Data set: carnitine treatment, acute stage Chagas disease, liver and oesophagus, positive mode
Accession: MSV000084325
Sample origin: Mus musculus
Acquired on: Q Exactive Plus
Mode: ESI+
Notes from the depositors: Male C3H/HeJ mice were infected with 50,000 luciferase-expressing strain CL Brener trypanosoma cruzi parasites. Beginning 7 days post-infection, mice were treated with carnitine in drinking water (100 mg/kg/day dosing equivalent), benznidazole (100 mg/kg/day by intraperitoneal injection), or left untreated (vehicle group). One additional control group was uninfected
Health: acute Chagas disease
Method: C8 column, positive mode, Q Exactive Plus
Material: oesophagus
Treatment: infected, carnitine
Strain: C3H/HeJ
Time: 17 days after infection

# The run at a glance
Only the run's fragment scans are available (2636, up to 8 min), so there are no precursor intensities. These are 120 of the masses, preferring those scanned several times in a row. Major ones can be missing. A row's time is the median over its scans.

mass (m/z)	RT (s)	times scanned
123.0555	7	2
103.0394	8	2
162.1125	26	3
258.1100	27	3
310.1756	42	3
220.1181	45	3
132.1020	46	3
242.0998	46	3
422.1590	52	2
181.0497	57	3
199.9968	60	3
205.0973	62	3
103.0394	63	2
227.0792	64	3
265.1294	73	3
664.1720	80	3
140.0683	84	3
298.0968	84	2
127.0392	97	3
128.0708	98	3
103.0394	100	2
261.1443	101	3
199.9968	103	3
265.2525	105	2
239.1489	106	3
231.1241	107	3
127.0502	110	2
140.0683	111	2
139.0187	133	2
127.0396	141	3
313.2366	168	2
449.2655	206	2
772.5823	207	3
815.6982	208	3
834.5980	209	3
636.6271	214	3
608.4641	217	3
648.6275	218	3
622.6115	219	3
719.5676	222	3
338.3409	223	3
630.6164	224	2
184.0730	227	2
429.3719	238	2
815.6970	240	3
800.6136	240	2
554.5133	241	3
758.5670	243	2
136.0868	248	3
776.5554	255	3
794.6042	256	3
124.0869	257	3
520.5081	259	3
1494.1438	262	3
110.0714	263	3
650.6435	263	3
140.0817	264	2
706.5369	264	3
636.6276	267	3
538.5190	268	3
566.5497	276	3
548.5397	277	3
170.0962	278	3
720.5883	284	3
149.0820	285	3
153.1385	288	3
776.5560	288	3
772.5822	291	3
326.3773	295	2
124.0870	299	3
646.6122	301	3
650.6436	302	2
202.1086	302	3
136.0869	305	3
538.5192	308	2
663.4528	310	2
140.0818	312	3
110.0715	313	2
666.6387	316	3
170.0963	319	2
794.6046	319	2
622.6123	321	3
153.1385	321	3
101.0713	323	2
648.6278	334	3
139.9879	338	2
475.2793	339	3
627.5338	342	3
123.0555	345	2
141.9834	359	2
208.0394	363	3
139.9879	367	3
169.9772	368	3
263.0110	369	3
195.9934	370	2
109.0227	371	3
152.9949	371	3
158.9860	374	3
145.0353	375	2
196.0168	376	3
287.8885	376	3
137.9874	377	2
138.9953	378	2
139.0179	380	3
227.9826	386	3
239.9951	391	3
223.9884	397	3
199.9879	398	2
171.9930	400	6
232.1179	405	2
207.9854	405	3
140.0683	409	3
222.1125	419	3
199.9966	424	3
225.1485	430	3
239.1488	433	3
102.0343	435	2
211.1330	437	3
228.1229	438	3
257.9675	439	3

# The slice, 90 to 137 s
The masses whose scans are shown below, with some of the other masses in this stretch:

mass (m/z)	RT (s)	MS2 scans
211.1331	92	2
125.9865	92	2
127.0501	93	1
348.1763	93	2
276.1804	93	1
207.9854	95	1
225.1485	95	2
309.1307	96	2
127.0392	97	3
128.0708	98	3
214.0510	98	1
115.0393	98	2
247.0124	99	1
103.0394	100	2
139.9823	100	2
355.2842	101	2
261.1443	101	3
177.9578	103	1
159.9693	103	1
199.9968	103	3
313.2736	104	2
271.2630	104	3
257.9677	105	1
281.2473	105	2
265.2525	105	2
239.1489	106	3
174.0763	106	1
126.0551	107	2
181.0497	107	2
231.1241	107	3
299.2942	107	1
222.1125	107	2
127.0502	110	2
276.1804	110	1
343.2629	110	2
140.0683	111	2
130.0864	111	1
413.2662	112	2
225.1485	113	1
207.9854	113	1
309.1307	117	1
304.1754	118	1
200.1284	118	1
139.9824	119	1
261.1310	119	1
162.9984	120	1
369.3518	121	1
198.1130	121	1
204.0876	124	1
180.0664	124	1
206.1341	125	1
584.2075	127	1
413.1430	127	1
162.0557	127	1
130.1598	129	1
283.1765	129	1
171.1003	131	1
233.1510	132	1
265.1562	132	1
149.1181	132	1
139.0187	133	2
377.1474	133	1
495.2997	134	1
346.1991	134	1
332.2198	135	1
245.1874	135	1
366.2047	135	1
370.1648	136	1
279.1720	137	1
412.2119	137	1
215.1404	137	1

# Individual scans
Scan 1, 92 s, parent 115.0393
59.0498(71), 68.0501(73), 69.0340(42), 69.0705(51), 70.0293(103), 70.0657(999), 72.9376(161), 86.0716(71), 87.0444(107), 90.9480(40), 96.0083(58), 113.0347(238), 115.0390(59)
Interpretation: Mass differences fit CO to 87.0444. Low-mass fragments fit 87.0444 C4H7O2+, 70.0293 C3H4NO+, 59.0498 C3H7O+.

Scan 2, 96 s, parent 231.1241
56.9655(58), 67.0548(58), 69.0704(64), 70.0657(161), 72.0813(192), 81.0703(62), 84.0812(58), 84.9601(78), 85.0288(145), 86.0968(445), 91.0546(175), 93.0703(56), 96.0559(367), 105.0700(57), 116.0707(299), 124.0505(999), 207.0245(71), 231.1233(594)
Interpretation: Formula candidates: C12H15N4O+, score 0.16. Low-mass fragments fit 124.0505 C5H6N3O+, 93.0703 C7H9+, 86.0968 C5H12N+, 85.0288 C4H5O2+, 84.0812 C5H10N+, 81.0703 C6H9+, 72.0813 C4H10N+, 70.0657 C4H8N+, 69.0704 C5H9+, 67.0548 C5H7+. Commonly read as 86.0968 (leucine or isoleucine immonium), 70.0657 (proline immonium), though other structures fit.

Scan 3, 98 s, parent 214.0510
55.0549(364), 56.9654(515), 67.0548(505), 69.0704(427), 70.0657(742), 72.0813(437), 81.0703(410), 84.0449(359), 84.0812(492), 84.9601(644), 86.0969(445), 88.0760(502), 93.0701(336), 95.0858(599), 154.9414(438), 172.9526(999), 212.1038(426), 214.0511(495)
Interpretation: No confident match or formula.

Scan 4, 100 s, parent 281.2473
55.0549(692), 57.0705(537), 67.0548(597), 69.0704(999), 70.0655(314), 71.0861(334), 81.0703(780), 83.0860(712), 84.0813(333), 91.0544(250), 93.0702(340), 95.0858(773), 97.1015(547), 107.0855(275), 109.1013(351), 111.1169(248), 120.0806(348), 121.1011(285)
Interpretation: Low-mass fragments fit 121.1011 C9H13+, 111.1169 C8H15+, 109.1013 C8H13+, 107.0855 C8H11+, 97.1015 C7H13+, 95.0858 C7H11+, 93.0702 C7H9+, 83.0860 C6H11+, 81.0703 C6H9+, 71.0861 C5H11+, 70.0655 C4H8N+, 69.0704 C5H9+, 67.0548 C5H7+, 57.0705 C4H9+, 55.0549 C4H7+. Commonly read as 70.0655 (proline immonium), though other structures fit.

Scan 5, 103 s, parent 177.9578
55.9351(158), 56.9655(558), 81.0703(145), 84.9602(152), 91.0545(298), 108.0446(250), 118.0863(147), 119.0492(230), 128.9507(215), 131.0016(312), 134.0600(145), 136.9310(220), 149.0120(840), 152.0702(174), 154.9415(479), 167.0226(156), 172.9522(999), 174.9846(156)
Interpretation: Likely metal adduct ion. (p = 0.64)

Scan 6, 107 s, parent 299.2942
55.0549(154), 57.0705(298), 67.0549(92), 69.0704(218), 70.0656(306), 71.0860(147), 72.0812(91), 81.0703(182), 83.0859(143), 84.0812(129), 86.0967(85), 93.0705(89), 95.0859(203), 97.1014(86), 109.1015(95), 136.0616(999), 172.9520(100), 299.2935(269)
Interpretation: Low-mass fragments fit 97.1014 C7H13+, 95.0859 C7H11+, 93.0705 C7H9+, 86.0967 C5H12N+, 84.0812 C5H10N+, 83.0859 C6H11+, 81.0703 C6H9+, 72.0812 C4H10N+, 71.0860 C5H11+, 70.0656 C4H8N+, 69.0704 C5H9+, 67.0549 C5H7+, 57.0705 C4H9+, 55.0549 C4H7+. Commonly read as 70.0656 (proline immonium), though other structures fit.

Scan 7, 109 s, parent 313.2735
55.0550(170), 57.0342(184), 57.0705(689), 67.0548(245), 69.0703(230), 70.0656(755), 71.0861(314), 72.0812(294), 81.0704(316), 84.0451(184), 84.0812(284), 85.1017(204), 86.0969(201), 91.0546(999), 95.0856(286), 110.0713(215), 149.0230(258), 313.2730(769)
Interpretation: Low-mass fragments fit 110.0713 C5H8N3+, 95.0856 C7H11+, 91.0546 C7H7+, 86.0969 C5H12N+, 85.1017 C6H13+, 84.0812 C5H10N+, 84.0451 C4H6NO+, 81.0704 C6H9+, 72.0812 C4H10N+, 71.0861 C5H11+, 70.0656 C4H8N+, 69.0703 C5H9+, 67.0548 C5H7+, 57.0705 C4H9+, 57.0342 C3H5O+, 55.0550 C4H7+. Commonly read as 110.0713 (histidine immonium), 91.0546 (benzyl or tropylium), 86.0969 (leucine or isoleucine immonium), though other structures fit.

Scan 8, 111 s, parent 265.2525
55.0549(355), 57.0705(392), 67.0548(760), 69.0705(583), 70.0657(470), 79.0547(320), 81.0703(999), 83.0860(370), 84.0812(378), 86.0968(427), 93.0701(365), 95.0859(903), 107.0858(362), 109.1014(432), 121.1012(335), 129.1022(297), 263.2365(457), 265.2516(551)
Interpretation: Low-mass fragments fit 121.1012 C9H13+, 109.1014 C8H13+, 107.0858 C8H11+, 95.0859 C7H11+, 93.0701 C7H9+, 83.0860 C6H11+, 81.0703 C6H9+, 79.0547 C6H7+, 69.0705 C5H9+, 67.0548 C5H7+, 57.0705 C4H9+, 55.0549 C4H7+.

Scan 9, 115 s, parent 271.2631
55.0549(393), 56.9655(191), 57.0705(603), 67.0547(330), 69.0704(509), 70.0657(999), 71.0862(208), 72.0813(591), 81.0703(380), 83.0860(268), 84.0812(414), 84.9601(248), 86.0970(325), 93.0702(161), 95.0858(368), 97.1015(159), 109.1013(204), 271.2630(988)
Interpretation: Low-mass fragments fit 97.1015 C7H13+, 83.0860 C6H11+, 71.0862 C5H11+, 70.0657 C4H8N+, 69.0704 C5H9+, 67.0547 C5H7+, 57.0705 C4H9+, 55.0549 C4H7+. Commonly read as 70.0657 (proline immonium), though other structures fit.

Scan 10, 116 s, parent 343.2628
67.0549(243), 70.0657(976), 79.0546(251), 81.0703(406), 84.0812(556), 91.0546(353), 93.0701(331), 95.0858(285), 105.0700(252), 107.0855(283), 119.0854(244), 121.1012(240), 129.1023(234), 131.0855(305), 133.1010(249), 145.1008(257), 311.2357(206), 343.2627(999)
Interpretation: Low-mass fragments fit 145.1008 C11H13+, 133.1010 C10H13+, 131.0855 C10H11+, 121.1012 C9H13+, 119.0854 C9H11+, 107.0855 C8H11+, 105.0700 C8H9+, 95.0858 C7H11+, 93.0701 C7H9+, 91.0546 C7H7+, 84.0812 C5H10N+, 81.0703 C6H9+, 79.0546 C6H7+, 70.0657 C4H8N+, 67.0549 C5H7+. Commonly read as 91.0546 (benzyl or tropylium), 84.0812 (lysine or pipecolate immonium), 70.0657 (proline immonium), though other structures fit.

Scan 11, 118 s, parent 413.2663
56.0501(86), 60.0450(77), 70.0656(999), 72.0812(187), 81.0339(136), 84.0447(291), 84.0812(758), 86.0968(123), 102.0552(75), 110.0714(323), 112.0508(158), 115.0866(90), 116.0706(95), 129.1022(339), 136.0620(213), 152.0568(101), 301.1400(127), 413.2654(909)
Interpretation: Low-mass fragments fit 116.0706 C5H10NO2+, 115.0866 C5H11N2O+, 102.0552 C4H8NO2+, 86.0968 C5H12N+, 84.0812 C5H10N+, 84.0447 C4H6NO+, 81.0339 C5H5O+, 72.0812 C4H10N+, 70.0656 C4H8N+, 60.0450 C2H6NO+, 56.0501 C3H6N+. Commonly read as 84.0812 (lysine or pipecolate immonium), 84.0447 (glutamate or glutamine fragment), 70.0656 (proline immonium), though other structures fit.

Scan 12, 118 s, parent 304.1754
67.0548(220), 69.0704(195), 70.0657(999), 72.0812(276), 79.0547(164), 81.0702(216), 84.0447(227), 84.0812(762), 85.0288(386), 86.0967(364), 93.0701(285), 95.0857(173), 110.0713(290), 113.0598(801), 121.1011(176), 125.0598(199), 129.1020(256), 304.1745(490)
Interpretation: A weak lead: CAR 7:1;O2, C14H25NO6, [M+H]+. A better scan would help confirm this. (p = 0.54).
Peak formulas, by exact mass:
- 304.1745 precursor
- 125.0598 C7H9O2+ loss of C7H17NO4
- 121.1011 C9H13+ loss of C5H13NO6
- 113.0598 C6H9O2+ loss of C8H17NO4
- 95.0857 C7H11+
- 93.0701 C7H9+
- 86.0967 C5H12N+
- 85.0288 C4H5O2+
- 84.0812 C5H10N+
- 84.0447 C4H6NO+
- 81.0702 C6H9+
- 79.0547 C6H7+
- 72.0812 C4H10N+
- 70.0657 C4H8N+
- 69.0704 C5H9+
- 67.0548 C5H7+

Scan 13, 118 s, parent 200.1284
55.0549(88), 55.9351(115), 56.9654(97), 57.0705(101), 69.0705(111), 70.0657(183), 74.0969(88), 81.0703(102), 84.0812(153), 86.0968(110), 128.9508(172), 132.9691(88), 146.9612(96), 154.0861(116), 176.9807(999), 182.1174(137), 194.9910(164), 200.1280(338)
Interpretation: Tentative composition C10H18NO3+.

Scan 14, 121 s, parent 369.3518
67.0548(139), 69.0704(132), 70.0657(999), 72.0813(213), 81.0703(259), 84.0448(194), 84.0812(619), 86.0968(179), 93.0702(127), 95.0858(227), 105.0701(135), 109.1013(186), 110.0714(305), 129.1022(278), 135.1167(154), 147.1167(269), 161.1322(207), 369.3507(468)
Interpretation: Low-mass fragments fit 161.1322 C12H17+, 147.1167 C11H15+, 135.1167 C10H15+, 109.1013 C8H13+, 105.0701 C8H9+, 95.0858 C7H11+, 93.0702 C7H9+, 86.0968 C5H12N+, 84.0812 C5H10N+, 84.0448 C4H6NO+, 81.0703 C6H9+, 72.0813 C4H10N+, 70.0657 C4H8N+, 69.0704 C5H9+, 67.0548 C5H7+. Commonly read as 86.0968 (leucine or isoleucine immonium), 84.0812 (lysine or pipecolate immonium), 84.0448 (glutamate or glutamine fragment), though other structures fit.

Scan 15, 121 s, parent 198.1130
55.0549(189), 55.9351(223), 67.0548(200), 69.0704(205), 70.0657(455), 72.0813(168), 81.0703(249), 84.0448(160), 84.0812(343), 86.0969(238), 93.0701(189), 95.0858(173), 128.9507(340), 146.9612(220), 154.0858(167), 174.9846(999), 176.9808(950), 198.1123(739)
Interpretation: Ion formula C10H16NO3+; adduct and structure open. (p = 0.92).
Peak formulas, by exact mass:
- 198.1123 precursor
- 154.0858 C8H12NO2+ loss of C2H4O
- 95.0858 C7H11+ loss of C3H5NO3
- 93.0701 C7H9+ loss of C3H7NO3
- 86.0969 C5H12N+ loss of C5H4O3
- 84.0812 C5H10N+ loss of C5H6O3
- 84.0448 C4H6NO+ loss of C6H10O2
- 81.0703 C6H9+ loss of C4H7NO3
- 72.0813 C4H10N+ loss of C6H6O3
- 70.0657 C4H8N+ loss of C6H8O3
- 69.0704 C5H9+ loss of C5H7NO3
- 67.0548 C5H7+ loss of C5H9NO3
- 55.0549 C4H7+ loss of C6H9NO3
Chance of each structure for C10H12O3 [M+NH4]+:
- 11% Coniferyl alcohol, COc1cc(C=CCO)ccc1O
- 89% none of these

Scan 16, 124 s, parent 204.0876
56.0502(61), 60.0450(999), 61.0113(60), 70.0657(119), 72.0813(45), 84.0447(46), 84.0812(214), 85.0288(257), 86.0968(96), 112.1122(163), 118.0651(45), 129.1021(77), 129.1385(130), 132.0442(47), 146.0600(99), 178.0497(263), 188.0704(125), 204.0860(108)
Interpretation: Tentative composition C8H14NO5+. A better scan would help confirm this. (p = 0.73).
Peak formulas, by exact mass:
- 204.0860 precursor
- 132.0442 C8H6NO+
- 86.0968 C5H12N+ loss of C3H2O5
- 85.0288 C4H5O2+ loss of C4H9NO3
- 84.0812 C5H10N+ loss of C3H4O5
- 84.0447 C4H6NO+ loss of C4H8O4
- 72.0813 C4H10N+ loss of C4H4O5
- 70.0657 C4H8N+ loss of C4H6O5
- 60.0450 C2H6NO+ loss of C6H8O4
- 56.0502 C3H6N+ loss of C5H8O5

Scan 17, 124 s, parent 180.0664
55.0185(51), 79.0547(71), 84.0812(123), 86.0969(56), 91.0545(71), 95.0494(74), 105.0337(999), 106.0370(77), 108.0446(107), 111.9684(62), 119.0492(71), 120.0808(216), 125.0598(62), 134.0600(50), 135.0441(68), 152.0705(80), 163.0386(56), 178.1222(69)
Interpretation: Tentative composition C9H10NO3+. A better scan would help confirm this. (p = 0.67).
Peak formulas, by exact mass:
- 163.0386 C9H7O3+ loss of NH3
- 152.0705 C8H10NO2+ loss of CO
- 135.0441 C8H7O2+ loss of CH3NO
- 134.0600 C8H8NO+ loss of CH2O2
- 125.0598 C7H9O2+ loss of C2HNO
- 119.0492 C8H7O+ loss of CH3NO2
- 108.0446 C6H6NO+ loss of C3H4O2
- 105.0337 C7H5O+ loss of C2H5NO2
- 95.0494 C6H7O+ loss of C3H3NO2
- 91.0545 C7H7+ loss of C2H3NO3
- 79.0547 C6H7+ loss of C3H3NO3
- 55.0185 C3H3O+ loss of C6H7NO2
Chance of each structure for C9H9NO3 [M+H]+:
- 30% Hippuric acid, O=C(O)CNC(=O)c1ccccc1
- 70% none of these

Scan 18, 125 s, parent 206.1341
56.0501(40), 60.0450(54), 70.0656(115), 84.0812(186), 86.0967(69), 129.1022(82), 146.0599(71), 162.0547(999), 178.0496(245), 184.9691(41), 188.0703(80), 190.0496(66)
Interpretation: Low-mass fragments fit 86.0967 C5H12N+, 84.0812 C5H10N+, 70.0656 C4H8N+, 60.0450 C2H6NO+. Commonly read as 84.0812 (lysine or pipecolate immonium), though other structures fit.

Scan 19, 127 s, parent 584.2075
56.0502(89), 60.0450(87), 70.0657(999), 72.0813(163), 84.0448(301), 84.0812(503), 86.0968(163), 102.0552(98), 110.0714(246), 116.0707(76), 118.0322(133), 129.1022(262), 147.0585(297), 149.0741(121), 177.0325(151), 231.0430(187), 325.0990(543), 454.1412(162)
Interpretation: Tentative composition C21H38N5O10S2+. (p = 0.59).
Peak formulas, by exact mass:
- 231.0430 C8H11N2O4S+
- 149.0741 C5H13N2OS+
- 147.0585 C5H11N2OS+
- 129.1022 C6H13N2O+
- 118.0322 C4H8NOS+
- 116.0707 C5H10NO2+
- 110.0714 C5H8N3+
- 102.0552 C4H8NO2+
- 86.0968 C5H12N+
- 84.0812 C5H10N+
- 84.0448 C4H6NO+
- 72.0813 C4H10N+
- 70.0657 C4H8N+
- 60.0450 C2H6NO+
- 56.0502 C3H6N+
Chance of each structure for C21H37N5O10S2 [M+H]+:
- 16% CC(C)(CO)C(O)C(=O)NCCC(=O)NCCSSCC(NC(=O)CCC(N)C(=O)O)C(=O)NCC(=O)O (in silico)
- 84% none of these

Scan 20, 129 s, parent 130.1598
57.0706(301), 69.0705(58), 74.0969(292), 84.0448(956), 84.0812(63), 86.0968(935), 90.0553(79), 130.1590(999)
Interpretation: Ion formula C8H20N+; adduct and structure open. (p = 0.98). Likely class: Organonitrogen compounds.
Peak formulas, by exact mass:
- 130.1590 precursor
- 86.0968 C5H12N+ loss of C3H8
- 74.0969 C4H12N+ loss of C4H8
- 69.0705 C5H9+
- 57.0706 C4H9+ loss of C4H11N

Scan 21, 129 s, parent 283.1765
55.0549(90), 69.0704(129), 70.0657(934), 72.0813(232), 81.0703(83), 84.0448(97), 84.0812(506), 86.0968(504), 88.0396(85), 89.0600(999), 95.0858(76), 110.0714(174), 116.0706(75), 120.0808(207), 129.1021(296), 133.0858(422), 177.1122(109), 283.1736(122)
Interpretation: Formula candidates: C13H23N4O3+, score 0.53. Top candidate: [M+H]+ of C13H22N4O3. Under C13H23N4O3+: peaks explained: 129.1021 C6H13N2O+, 120.0808 C8H10N+, 116.0706 C5H10NO2+, 110.0714 C5H8N3+, 95.0858 C7H11+, 88.0396 C3H6NO2+, 86.0968 C5H12N+, 84.0812 C5H10N+, 84.0448 C4H6NO+, 81.0703 C6H9+, 72.0813 C4H10N+, 70.0657 C4H8N+, 69.0704 C5H9+, 55.0549 C4H7+.

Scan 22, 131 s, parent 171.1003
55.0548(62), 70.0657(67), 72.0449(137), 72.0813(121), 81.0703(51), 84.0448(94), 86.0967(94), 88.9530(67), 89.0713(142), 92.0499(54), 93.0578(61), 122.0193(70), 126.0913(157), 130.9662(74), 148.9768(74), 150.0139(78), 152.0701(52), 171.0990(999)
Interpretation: Low-mass fragments fit 92.0499 C6H6N+, 81.0703 C6H9+, 55.0548 C4H7+.

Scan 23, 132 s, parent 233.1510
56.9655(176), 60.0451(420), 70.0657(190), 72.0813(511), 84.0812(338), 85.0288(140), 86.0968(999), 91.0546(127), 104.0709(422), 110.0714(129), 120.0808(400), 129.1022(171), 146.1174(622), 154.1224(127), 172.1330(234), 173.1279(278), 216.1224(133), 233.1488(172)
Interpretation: Low-mass fragments fit 104.0709 C4H10NO2+, 86.0968 C5H12N+, 85.0288 C4H5O2+, 84.0812 C5H10N+, 72.0813 C4H10N+, 70.0657 C4H8N+, 60.0451 C2H6NO+. Commonly read as 86.0968 (leucine or isoleucine immonium), 84.0812 (lysine or pipecolate immonium), 70.0657 (proline immonium), though other structures fit.

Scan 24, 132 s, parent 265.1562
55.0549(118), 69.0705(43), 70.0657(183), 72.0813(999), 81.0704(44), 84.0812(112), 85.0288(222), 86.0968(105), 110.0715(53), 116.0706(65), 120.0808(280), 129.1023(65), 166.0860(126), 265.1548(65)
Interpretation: [M+H]+ of C14H20N2O3; probably Valylphenylalanine, CC(C)C(N)C(=O)NC(Cc1ccccc1)C(=O)O or a near isomer. (p = 0.71). Likely class: Carboxylic acids and derivatives.
Peak formulas, by exact mass:
- 265.1548 precursor
- 166.0860 C9H12NO2+ loss of C5H9NO
- 129.1023 C6H13N2O+ loss of C8H8O2
- 120.0808 C8H10N+ loss of C6H11NO3
- 116.0706 C5H10NO2+ loss of C9H11NO
- 86.0968 C5H12N+ loss of C9H9NO3
- 85.0288 C4H5O2+ loss of C10H16N2O
- 84.0812 C5H10N+ loss of C9H11NO3
- 81.0704 C6H9+ loss of C8H12N2O3
- 72.0813 C4H10N+ loss of C10H11NO3
- 70.0657 C4H8N+ loss of C10H13NO3
- 69.0705 C5H9+ loss of C9H12N2O3
- 55.0549 C4H7+

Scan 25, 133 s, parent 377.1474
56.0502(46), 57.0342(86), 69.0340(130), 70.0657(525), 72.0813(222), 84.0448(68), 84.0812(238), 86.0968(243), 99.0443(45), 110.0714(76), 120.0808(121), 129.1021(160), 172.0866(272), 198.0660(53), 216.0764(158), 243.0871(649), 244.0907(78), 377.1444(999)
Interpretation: [M+H]+ of C17H20N4O6, probably Riboflavin, Cc1cc2nc3c(=O)[nH]c(=O)nc-3n(CC(O)C(O)C(O)CO)c2cc1C. (p = 0.89). Likely class: Pteridines and derivatives.
Peak formulas, by exact mass:
- 377.1444 precursor
- 216.0764 C11H10N3O2+ loss of C6H11NO4
- 198.0660 C11H8N3O+ loss of C6H13NO5
- 172.0866 C10H10N3+
- 129.1021 C6H13N2O+
- 120.0808 C8H10N+
- 110.0714 C5H8N3+
- 99.0443 C5H7O2+
- 86.0968 C5H12N+
- 84.0812 C5H10N+
- 84.0448 C4H6NO+
- 72.0813 C4H10N+
- 70.0657 C4H8N+
- 69.0340 C4H5O+
- 57.0342 C3H5O+
- 56.0502 C3H6N+
Chance of each structure for C17H20N4O6 [M+H]+:
- 89% Riboflavin, Cc1cc2nc3c(=O)[nH]c(=O)nc-3n(CC(O)C(O)C(O)CO)c2cc1C
- 11% none of these

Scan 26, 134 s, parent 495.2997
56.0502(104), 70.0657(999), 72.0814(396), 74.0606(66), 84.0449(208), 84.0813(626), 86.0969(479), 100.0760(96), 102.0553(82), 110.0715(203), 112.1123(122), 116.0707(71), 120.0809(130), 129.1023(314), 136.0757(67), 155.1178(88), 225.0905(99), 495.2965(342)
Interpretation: C28H39N4O4+; most likely C28H38N4O4 as [M+H]+. No structure assigned. (p = 0.77).
Peak formulas, by exact mass:
- 495.2965 precursor
- 225.0905 C15H13O2+
- 155.1178 C8H15N2O+
- 136.0757 C8H10NO+
- 129.1023 C6H13N2O+
- 120.0809 C8H10N+
- 116.0707 C5H10NO2+
- 112.1123 C7H14N+
- 110.0715 C5H8N3+
- 102.0553 C4H8NO2+
- 100.0760 C5H10NO+
- 86.0969 C5H12N+
- 84.0813 C5H10N+
- 84.0449 C4H6NO+
- 74.0606 C3H8NO+
- 72.0814 C4H10N+
- 70.0657 C4H8N+
- 56.0502 C3H6N+
Chance of each structure for C28H38N4O4 [M+H]+:
- 17% O=C1CC2NCCCNCCCCN(CCCN1)C(=O)CCc1ccc(O)c(c1)Oc1ccc2cc1 (in silico)
- 83% none of these

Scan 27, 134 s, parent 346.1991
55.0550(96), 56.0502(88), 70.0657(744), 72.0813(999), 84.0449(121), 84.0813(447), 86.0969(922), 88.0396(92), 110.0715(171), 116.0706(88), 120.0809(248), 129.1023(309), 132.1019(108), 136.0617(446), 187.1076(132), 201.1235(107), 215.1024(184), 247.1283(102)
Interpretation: Tentative composition C15H28N3O6+. (p = 0.69).
Peak formulas, by exact mass:
- 247.1283 C10H19N2O5+ loss of C5H9NO
- 215.1024 C9H15N2O4+ loss of C6H13NO2
- 201.1235 C9H17N2O3+ loss of C6H11NO3
- 187.1076 C8H15N2O3+ loss of C7H13NO3
- 132.1019 C6H14NO2+
- 129.1023 C6H13N2O+
- 120.0809 C8H10N+
- 116.0706 C5H10NO2+
- 110.0715 C5H8N3+
- 88.0396 C3H6NO2+
- 86.0969 C5H12N+
- 84.0813 C5H10N+
- 84.0449 C4H6NO+
- 72.0813 C4H10N+
- 70.0657 C4H8N+
- 56.0502 C3H6N+
- 55.0550 C4H7+

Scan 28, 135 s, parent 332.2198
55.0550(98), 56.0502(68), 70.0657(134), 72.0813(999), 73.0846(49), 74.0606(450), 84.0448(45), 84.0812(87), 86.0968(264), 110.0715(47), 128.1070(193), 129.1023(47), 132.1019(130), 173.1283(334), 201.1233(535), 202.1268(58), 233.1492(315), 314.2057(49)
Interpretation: C15H30N3O5+; most likely C15H29N3O5 as [M+H]+. No structure assigned. (p = 0.97). Likely class: Polypeptides.
Peak formulas, by exact mass:
- 233.1492 C10H21N2O4+ loss of C5H9NO
- 201.1233 C9H17N2O3+ loss of C6H13NO2
- 173.1283 C8H17N2O2+ loss of C7H13NO3
- 132.1019 C6H14NO2+
- 129.1023 C6H13N2O+
- 128.1070 C7H14NO+
- 110.0715 C5H8N3+
- 86.0968 C5H12N+
- 84.0812 C5H10N+
- 84.0448 C4H6NO+
- 74.0606 C3H8NO+
- 72.0813 C4H10N+
- 70.0657 C4H8N+
- 56.0502 C3H6N+
- 55.0550 C4H7+
Chance of each structure for C15H29N3O5 [M+H]+:
- 16% Val-Thr-Leu, CC(C)CC(NC(=O)C(NC(=O)C(N)C(C)C)C(C)O)C(=O)O
- 6% Val-Thr-Ile, CCC(C)C(NC(=O)C(NC(=O)C(N)C(C)C)C(C)O)C(=O)O
- 78% none of these

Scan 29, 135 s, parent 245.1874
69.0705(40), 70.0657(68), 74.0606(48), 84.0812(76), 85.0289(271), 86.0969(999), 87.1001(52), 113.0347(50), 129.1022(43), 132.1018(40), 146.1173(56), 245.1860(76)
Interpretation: [M+H]+ of C12H24N2O3; probably H-Leu-Ile-OH, CCC(C)C(NC(=O)C(N)CC(C)C)C(=O)O or a near isomer. (p = 0.71). Likely class: Carboxylic acids and derivatives.
Peak formulas, by exact mass:
- 245.1860 precursor
- 146.1173 C7H16NO2+ loss of C5H9NO
- 132.1018 C6H14NO2+ loss of C6H11NO
- 129.1022 C6H13N2O+ loss of C6H12O2
- 113.0347 C4H5N2O2+
- 86.0969 C5H12N+ loss of C7H13NO3
- 85.0289 C4H5O2+ loss of C8H20N2O
- 84.0812 C5H10N+ loss of C7H15NO3
- 74.0606 C3H8NO+ loss of C9H17NO2
- 70.0657 C4H8N+ loss of C8H17NO3
- 69.0705 C5H9+ loss of C7H16N2O3
Chance of each structure for C12H24N2O3 [M+H]+:
- 9% H-Leu-Ile-OH, CCC(C)C(NC(=O)C(N)CC(C)C)C(=O)O
- 5% Leucylleucine, CC(C)CC(N)C(=O)NC(CC(C)C)C(=O)O
- 5% H-Ile-Leu-OH, CCC(C)C(N)C(=O)NC(CC(C)C)C(=O)O
- 4% Isoleucylisoleucine, CCC(C)C(N)C(=O)NC(C(=O)O)C(C)CC
- 77% none of these

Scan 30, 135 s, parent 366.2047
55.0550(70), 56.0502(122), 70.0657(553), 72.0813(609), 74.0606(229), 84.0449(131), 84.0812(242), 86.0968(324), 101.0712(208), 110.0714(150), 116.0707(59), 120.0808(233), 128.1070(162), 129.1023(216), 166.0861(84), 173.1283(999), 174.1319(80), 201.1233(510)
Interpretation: [M+H]+ of C18H27N3O5; a weak lead is Ser-Ile-Phe, CCC(C)C(NC(=O)C(N)CO)C(=O)NC(Cc1ccccc1)C(=O)O or something close to it. (p = 0.51).
Peak formulas, by exact mass:
- 201.1233 C9H17N2O3+ loss of C9H11NO2
- 173.1283 C8H17N2O2+ loss of C10H11NO3
- 166.0861 C9H12NO2+
- 129.1023 C6H13N2O+
- 128.1070 C7H14NO+
- 120.0808 C8H10N+
- 116.0707 C5H10NO2+
- 110.0714 C5H8N3+
- 101.0712 C4H9N2O+
- 86.0968 C5H12N+
- 84.0812 C5H10N+
- 84.0449 C4H6NO+
- 74.0606 C3H8NO+
- 72.0813 C4H10N+
- 70.0657 C4H8N+
- 56.0502 C3H6N+
- 55.0550 C4H7+

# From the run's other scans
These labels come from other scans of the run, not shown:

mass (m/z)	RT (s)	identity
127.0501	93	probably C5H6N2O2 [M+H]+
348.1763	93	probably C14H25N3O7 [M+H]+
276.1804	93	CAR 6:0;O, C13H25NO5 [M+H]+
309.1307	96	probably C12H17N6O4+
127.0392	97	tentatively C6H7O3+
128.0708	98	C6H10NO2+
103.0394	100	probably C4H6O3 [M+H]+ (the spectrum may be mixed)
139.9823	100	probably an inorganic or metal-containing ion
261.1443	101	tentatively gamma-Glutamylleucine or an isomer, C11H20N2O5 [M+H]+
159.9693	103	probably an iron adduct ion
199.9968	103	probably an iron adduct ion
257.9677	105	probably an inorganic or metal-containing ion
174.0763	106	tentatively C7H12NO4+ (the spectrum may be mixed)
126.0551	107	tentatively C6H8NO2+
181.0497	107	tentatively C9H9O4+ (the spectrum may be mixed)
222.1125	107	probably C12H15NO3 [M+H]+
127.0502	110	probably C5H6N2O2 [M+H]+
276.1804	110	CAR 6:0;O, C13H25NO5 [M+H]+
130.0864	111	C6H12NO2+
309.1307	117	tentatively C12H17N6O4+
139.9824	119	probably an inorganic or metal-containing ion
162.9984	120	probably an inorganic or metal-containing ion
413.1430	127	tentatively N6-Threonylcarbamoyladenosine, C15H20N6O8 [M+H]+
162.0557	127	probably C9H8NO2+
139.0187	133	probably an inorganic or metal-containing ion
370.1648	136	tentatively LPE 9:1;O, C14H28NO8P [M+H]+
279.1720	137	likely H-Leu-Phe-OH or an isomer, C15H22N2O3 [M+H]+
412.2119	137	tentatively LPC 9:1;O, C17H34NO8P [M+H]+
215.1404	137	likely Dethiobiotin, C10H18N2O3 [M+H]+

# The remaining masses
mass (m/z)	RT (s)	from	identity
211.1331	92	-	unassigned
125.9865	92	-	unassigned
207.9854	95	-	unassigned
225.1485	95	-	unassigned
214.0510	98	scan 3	unassigned
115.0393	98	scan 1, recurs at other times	unassigned (perhaps background, or a peak's tail)
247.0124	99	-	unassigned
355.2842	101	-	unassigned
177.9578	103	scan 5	probably a metal adduct ion
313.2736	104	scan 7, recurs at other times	unassigned (perhaps background, or a peak's tail)
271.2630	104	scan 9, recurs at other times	unassigned (perhaps background, or a peak's tail)
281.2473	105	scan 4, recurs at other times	unassigned (perhaps background, or a peak's tail)
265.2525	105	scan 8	unassigned
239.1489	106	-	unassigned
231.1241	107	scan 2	unassigned
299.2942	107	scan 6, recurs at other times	unassigned (perhaps background, or a peak's tail)
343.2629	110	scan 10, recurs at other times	unassigned (perhaps background, or a peak's tail)
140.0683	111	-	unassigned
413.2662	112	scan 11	unassigned
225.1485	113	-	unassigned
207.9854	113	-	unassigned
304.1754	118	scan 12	tentatively CAR 7:1;O2, C14H25NO6 [M+H]+
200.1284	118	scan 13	tentatively C10H18NO3+
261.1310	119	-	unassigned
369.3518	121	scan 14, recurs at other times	unassigned (perhaps background, or a peak's tail)
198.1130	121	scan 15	C10H16NO3+
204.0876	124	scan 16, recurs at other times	tentatively C8H14NO5+ (perhaps background, or a peak's tail)
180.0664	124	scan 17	tentatively C9H10NO3+
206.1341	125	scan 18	unassigned
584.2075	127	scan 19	tentatively C21H38N5O10S2+
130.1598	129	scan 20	C8H20N+
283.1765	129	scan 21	unassigned
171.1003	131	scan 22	unassigned
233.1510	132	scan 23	unassigned
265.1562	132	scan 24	likely Valylphenylalanine or an isomer, C14H20N2O3 [M+H]+
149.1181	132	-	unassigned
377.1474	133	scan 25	likely Riboflavin, C17H20N4O6 [M+H]+
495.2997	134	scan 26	probably C28H38N4O4 [M+H]+
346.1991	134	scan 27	tentatively C15H28N3O6+
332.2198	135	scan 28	probably C15H29N3O5 [M+H]+
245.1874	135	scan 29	likely H-Leu-Ile-OH or an isomer, C12H24N2O3 [M+H]+
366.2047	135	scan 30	tentatively Ser-Ile-Phe or an isomer, C18H27N3O5 [M+H]+